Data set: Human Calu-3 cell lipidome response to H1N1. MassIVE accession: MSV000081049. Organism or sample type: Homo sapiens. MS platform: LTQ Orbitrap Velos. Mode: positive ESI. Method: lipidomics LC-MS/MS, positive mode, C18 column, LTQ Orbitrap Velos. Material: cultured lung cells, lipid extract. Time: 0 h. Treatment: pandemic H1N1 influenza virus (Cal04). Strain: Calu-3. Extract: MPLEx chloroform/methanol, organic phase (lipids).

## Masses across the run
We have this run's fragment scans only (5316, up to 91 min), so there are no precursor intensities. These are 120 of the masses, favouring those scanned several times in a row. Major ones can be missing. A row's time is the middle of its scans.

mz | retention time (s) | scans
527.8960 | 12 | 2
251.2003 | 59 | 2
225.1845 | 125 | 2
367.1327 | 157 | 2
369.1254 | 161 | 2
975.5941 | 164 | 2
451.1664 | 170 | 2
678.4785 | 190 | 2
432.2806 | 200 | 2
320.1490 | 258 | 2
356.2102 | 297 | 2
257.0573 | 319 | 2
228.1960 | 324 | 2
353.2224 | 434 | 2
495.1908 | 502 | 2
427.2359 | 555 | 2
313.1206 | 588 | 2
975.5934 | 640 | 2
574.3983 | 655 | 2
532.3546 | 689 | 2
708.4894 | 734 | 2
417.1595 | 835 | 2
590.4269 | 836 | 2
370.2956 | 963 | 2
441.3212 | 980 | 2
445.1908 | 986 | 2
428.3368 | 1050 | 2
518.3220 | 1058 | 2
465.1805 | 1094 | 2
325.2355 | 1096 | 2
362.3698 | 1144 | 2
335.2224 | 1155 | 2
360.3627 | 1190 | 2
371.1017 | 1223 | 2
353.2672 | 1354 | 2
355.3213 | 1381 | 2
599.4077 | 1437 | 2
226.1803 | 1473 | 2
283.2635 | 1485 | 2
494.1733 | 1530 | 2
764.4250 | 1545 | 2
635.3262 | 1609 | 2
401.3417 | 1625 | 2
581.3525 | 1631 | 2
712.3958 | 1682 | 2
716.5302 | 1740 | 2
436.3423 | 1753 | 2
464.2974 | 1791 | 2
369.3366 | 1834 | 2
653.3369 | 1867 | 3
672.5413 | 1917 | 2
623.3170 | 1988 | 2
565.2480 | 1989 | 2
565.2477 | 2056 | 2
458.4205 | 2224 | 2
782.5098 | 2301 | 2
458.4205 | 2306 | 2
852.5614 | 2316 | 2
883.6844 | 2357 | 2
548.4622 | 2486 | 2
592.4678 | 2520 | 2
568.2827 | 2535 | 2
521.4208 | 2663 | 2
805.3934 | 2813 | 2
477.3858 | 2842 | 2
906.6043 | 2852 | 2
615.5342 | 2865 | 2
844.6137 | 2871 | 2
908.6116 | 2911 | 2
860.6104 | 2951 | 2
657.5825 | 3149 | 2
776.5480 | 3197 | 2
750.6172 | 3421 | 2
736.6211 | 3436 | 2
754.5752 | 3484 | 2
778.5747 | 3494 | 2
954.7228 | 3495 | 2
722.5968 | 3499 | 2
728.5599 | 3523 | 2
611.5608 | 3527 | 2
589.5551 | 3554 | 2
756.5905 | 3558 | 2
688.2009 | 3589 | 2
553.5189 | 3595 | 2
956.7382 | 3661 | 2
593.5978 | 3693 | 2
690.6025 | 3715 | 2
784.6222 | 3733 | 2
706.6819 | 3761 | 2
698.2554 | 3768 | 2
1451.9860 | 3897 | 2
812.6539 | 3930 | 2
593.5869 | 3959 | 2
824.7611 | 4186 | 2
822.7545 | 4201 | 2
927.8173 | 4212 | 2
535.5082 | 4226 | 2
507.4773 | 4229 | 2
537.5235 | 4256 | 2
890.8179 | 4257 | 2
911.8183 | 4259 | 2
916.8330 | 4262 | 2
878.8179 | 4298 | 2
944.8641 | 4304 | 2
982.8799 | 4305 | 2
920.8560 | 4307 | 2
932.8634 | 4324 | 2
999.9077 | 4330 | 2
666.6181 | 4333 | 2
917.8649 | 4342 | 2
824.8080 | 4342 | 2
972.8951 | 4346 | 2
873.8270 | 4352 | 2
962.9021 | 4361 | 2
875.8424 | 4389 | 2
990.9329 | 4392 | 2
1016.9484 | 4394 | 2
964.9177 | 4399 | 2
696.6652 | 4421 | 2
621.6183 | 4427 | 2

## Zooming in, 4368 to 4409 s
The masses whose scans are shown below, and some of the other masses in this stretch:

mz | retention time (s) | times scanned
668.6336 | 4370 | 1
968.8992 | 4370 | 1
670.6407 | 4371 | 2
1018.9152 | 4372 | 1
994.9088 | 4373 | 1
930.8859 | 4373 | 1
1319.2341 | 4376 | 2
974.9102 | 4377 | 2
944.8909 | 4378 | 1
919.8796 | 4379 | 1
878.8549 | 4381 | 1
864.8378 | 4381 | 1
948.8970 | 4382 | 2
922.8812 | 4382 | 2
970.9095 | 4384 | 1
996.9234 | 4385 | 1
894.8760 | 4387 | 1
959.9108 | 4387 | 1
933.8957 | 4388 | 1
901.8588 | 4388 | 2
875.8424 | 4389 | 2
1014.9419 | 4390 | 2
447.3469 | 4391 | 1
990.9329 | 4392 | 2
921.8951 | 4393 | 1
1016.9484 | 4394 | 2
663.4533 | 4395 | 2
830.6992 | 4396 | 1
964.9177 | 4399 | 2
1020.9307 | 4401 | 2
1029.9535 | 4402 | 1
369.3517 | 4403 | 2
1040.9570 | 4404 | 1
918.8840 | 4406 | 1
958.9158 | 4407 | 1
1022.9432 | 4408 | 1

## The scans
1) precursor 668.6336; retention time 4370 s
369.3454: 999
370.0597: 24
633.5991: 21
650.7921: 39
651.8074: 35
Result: The ion is C45H82NO2+. Much of the strong signal is not assigned to this ion.

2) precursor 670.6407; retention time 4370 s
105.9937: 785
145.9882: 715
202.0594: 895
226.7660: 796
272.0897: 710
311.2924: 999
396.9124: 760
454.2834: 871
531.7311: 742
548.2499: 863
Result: Tentative composition C45H82NO2+. The selected precursor is its M+2 isotope peak.

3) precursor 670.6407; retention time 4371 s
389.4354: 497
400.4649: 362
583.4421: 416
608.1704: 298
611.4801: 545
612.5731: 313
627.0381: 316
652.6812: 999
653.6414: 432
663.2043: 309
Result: The ion is C45H82NO2+. The selected precursor is its M+2 isotope peak.

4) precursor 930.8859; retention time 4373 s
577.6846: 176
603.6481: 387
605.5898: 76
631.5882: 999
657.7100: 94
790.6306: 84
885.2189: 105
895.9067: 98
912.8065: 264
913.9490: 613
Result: Tentative composition C60H116NO5+. This scan alone may not settle the call.

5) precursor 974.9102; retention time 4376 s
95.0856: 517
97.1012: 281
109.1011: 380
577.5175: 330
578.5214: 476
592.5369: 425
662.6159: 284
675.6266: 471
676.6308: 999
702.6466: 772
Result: Level 3: TG 59:2 | C62H116O6 | [M+NH4]+.
Peaks: m/z 675.6266 C44H83O4+; m/z 577.5175 C37H69O4+; m/z 109.1011 C8H13+; m/z 97.1012 C7H13+; m/z 95.0856 C7H11+

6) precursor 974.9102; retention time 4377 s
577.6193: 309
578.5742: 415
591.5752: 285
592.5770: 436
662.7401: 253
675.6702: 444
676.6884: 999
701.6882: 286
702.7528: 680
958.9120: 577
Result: Tentative composition C62H120NO6+.

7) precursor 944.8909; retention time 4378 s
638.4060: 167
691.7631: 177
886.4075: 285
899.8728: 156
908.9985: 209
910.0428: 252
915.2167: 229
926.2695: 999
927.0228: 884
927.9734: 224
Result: Tentative composition C61H116NO5+. The selected precursor is its M+2 isotope peak.

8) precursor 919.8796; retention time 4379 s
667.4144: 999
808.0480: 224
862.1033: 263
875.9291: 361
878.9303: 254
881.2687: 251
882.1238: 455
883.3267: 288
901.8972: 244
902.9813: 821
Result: Tentative composition C58H115N2O5+. Another ion of the same compound would help confirm this.

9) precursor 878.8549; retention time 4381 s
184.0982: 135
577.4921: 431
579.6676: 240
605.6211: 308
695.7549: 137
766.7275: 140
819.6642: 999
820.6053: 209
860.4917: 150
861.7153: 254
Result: Tentative composition C56H112NO5+. This scan alone may not settle the call.

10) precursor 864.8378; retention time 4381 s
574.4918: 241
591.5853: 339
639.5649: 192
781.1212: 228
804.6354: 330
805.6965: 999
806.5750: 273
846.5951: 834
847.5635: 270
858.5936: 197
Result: Tentative composition C55H110NO5+. This scan alone may not settle the call.

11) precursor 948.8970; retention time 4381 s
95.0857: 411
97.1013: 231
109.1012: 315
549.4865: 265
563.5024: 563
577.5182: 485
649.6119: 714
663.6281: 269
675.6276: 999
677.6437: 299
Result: triacylglycerol; TG 57:1; C60H114O6; [M+NH4]+.
Peaks: m/z 677.6437 C44H85O4+; m/z 675.6276 C44H83O4+; m/z 663.6281 C43H83O4+; m/z 649.6119 C42H81O4+; m/z 577.5182 C37H69O4+; m/z 563.5024 C36H67O4+; m/z 549.4865 C35H65O4+; m/z 109.1012 C8H13+; m/z 97.1013 C7H13+; m/z 95.0857 C7H11+

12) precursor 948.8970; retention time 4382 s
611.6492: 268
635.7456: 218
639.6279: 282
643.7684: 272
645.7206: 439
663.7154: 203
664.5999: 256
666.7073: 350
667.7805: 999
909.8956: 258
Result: Tentative composition C60H118NO6+.

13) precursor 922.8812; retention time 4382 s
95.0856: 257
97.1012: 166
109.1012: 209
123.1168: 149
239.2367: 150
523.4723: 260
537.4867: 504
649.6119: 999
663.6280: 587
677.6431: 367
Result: Level 3: TG 55:0 | C58H112O6 | [M+NH4]+.
Peaks: m/z 677.6431 C44H85O4+; m/z 663.6280 C43H83O4+; m/z 649.6119 C42H81O4+; m/z 537.4867 C34H65O4+; m/z 523.4723 C33H63O4+; m/z 239.2367 C16H31O+; m/z 123.1168 C9H15+; m/z 109.1012 C8H13+; m/z 97.1012 C7H13+; m/z 95.0856 C7H11+

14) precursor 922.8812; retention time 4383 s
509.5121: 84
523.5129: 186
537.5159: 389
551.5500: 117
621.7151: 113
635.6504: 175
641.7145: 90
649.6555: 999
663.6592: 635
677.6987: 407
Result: Tentative composition C58H116NO6+.

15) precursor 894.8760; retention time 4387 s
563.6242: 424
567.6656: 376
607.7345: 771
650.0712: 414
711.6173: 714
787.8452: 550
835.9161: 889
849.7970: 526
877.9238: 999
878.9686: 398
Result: Tentative composition C57H114NO5+. The selected precursor is its M+2 isotope peak.

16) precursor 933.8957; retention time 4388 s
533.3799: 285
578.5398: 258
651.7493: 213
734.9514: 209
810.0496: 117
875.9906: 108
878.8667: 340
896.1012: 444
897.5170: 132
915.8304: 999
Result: Tentative composition C59H117N2O5+. Another ion of the same compound would help confirm this.

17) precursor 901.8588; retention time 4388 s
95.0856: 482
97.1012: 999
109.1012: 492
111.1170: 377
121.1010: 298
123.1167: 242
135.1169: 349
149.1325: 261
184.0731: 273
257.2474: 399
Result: Tentative composition C59H113O5+.
Peaks: m/z 257.2474 C16H33O2+; m/z 149.1325 C11H17+; m/z 135.1169 C10H15+; m/z 123.1167 C9H15+; m/z 121.1010 C9H13+; m/z 111.1170 C8H15+; m/z 109.1012 C8H13+; m/z 97.1012 C7H13+; m/z 95.0856 C7H11+

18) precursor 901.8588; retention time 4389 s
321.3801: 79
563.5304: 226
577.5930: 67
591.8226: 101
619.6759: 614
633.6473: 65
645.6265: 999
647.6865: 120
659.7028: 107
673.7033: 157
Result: Tentative composition C59H113O5+.

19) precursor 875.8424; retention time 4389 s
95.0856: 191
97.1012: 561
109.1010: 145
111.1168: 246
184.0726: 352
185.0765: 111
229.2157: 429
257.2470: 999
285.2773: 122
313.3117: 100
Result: Small ions: 111.1168 C8H15+, 109.1010 C8H13+, 97.1012 C7H13+, 95.0856 C7H11+.

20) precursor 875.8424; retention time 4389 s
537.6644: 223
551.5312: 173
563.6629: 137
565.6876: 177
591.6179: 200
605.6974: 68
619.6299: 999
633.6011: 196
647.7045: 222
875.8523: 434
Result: The ion is C57H111O5+. This scan alone may not settle the call. Much of the strong signal is not assigned to this ion.

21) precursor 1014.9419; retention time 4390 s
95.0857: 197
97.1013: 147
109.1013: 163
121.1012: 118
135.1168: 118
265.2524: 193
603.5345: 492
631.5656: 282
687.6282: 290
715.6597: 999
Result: Lipid: TG 62:3 (C65H120O6, [M+NH4]+).
Peaks: m/z 715.6597 C47H87O4+; m/z 687.6282 C45H83O4+; m/z 631.5656 C41H75O4+; m/z 603.5345 C39H71O4+; m/z 265.2524 C18H33O+; m/z 135.1168 C10H15+; m/z 121.1012 C9H13+; m/z 109.1013 C8H13+; m/z 97.1013 C7H13+; m/z 95.0857 C7H11+

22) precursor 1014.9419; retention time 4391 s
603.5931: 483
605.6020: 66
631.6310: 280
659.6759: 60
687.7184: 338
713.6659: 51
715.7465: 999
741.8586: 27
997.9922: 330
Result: Tentative composition C65H124NO6+.

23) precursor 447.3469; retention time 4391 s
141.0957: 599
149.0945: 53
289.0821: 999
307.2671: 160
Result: Tentative composition C28H47O4+. Much of the strong signal is not assigned to this ion.

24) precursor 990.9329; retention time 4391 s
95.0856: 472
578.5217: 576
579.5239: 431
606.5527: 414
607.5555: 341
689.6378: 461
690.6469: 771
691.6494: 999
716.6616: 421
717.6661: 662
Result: Small ions: 95.0856 C7H11+.

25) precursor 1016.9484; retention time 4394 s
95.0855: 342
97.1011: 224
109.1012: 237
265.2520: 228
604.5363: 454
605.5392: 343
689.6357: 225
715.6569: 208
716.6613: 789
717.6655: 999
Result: Tentative composition C65H124NO6+. The selected precursor is its M+2 isotope peak. Estimated probability 0.69.

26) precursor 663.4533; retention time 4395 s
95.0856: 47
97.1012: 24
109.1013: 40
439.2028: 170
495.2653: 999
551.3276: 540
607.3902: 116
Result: [M+H]+, C42H63O4P, CC(C)(C)c1ccc(OP(=O)(Oc2ccc(C(C)(C)C)cc2C(C)(C)C)Oc2ccc(C(C)(C)C)cc2C(C)(C)C)c(C(C)(C)C)c1, Tris(2,4-di-tert-butylphenyl)phosphate [level 2].
Peaks: m/z 607.3902 C38H56O4P+ (loss of C4H8); m/z 551.3276 C34H48O4P+; m/z 495.2653 C30H40O4P+; m/z 439.2028 C26H32O4P+

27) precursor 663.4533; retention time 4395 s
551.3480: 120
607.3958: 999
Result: The ion is C42H64O4P+. This scan alone may not settle the call.

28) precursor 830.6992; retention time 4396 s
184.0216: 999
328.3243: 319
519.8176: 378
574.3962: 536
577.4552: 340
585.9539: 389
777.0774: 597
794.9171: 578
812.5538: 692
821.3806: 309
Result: Tentative composition C48H97NO7P+. This scan alone may not settle the call.

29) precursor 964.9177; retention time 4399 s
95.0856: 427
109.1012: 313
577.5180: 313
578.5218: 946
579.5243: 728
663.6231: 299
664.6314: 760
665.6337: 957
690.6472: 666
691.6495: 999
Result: Small ions: 109.1012 C8H13+, 95.0856 C7H11+.

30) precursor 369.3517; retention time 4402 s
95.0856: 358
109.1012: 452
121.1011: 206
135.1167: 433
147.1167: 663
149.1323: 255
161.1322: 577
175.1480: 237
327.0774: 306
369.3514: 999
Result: The ion is C27H45+. Estimated probability 1.00.
Peaks: m/z 369.3514 C27H45+ precursor; m/z 175.1480 C13H19+; m/z 161.1322 C12H17+; m/z 149.1323 C11H17+; m/z 147.1167 C11H15+; m/z 135.1167 C10H15+; m/z 121.1011 C9H13+; m/z 109.1012 C8H13+; m/z 95.0856 C7H11+

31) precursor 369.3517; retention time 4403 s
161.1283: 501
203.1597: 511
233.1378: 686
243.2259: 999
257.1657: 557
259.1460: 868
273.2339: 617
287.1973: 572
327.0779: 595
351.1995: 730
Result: The ion is C27H45+. This scan alone may not settle the call. Much of the strong signal is not assigned to this ion.

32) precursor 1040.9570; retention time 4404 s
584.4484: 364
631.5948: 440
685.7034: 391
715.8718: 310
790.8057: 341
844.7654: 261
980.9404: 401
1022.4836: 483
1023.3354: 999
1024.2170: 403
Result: Tentative composition C67H126NO6+.

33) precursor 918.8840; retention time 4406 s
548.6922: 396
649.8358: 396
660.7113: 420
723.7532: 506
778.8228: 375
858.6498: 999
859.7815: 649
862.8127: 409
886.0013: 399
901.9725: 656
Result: Tentative composition C59H116NO5+. This scan alone may not settle the call.

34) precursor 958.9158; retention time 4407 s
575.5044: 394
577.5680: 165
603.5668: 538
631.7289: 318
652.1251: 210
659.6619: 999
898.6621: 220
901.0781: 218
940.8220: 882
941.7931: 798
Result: Tentative composition C62H120NO5+.

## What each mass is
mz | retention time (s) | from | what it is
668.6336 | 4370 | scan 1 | probably C45H82NO2+ (the spectrum may be mixed)
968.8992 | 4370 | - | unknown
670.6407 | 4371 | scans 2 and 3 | perhaps an isotope peak of C45H82NO2+
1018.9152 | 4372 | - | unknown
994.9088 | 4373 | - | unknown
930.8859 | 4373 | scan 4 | tentatively C60H116NO5+
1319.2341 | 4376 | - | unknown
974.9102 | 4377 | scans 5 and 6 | TG 59:2, C62H116O6 [M+NH4]+
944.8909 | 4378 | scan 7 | perhaps an isotope peak of C61H116NO5+
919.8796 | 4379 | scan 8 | tentatively C58H115N2O5+
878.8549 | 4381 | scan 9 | tentatively C56H112NO5+
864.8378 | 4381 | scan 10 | tentatively C55H110NO5+
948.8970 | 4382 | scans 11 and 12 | TG 57:1, C60H114O6 [M+NH4]+
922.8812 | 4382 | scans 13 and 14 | TG 55:0, C58H112O6 [M+NH4]+
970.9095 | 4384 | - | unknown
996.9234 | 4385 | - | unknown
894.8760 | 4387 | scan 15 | perhaps an isotope peak of C57H114NO5+
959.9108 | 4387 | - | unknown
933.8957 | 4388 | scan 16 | tentatively C59H117N2O5+
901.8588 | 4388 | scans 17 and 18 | tentatively C59H113O5+
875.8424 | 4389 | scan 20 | probably C57H111O5+ (the spectrum may be mixed)
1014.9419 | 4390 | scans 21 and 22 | TG 62:3, C65H120O6 [M+NH4]+
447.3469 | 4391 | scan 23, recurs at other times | tentatively C28H47O4+ (the spectrum may be mixed) (perhaps background, or a peak's tail)
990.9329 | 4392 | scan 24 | unknown
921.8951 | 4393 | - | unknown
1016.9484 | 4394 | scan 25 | perhaps an isotope peak of C65H124NO6+
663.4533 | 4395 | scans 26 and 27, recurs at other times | putatively Tris(2,4-di-tert-butylphenyl)phosphate, C42H63O4P [M+H]+, usually a lab contaminant (perhaps background, or a peak's tail)
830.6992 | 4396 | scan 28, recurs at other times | tentatively C48H97NO7P+ (perhaps background, or a peak's tail)
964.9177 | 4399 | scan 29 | unknown
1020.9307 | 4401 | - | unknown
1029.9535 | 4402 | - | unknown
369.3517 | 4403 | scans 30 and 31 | C27H45+
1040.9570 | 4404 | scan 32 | tentatively C67H126NO6+
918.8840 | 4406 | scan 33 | tentatively C59H116NO5+
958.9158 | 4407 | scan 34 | tentatively C62H120NO5+
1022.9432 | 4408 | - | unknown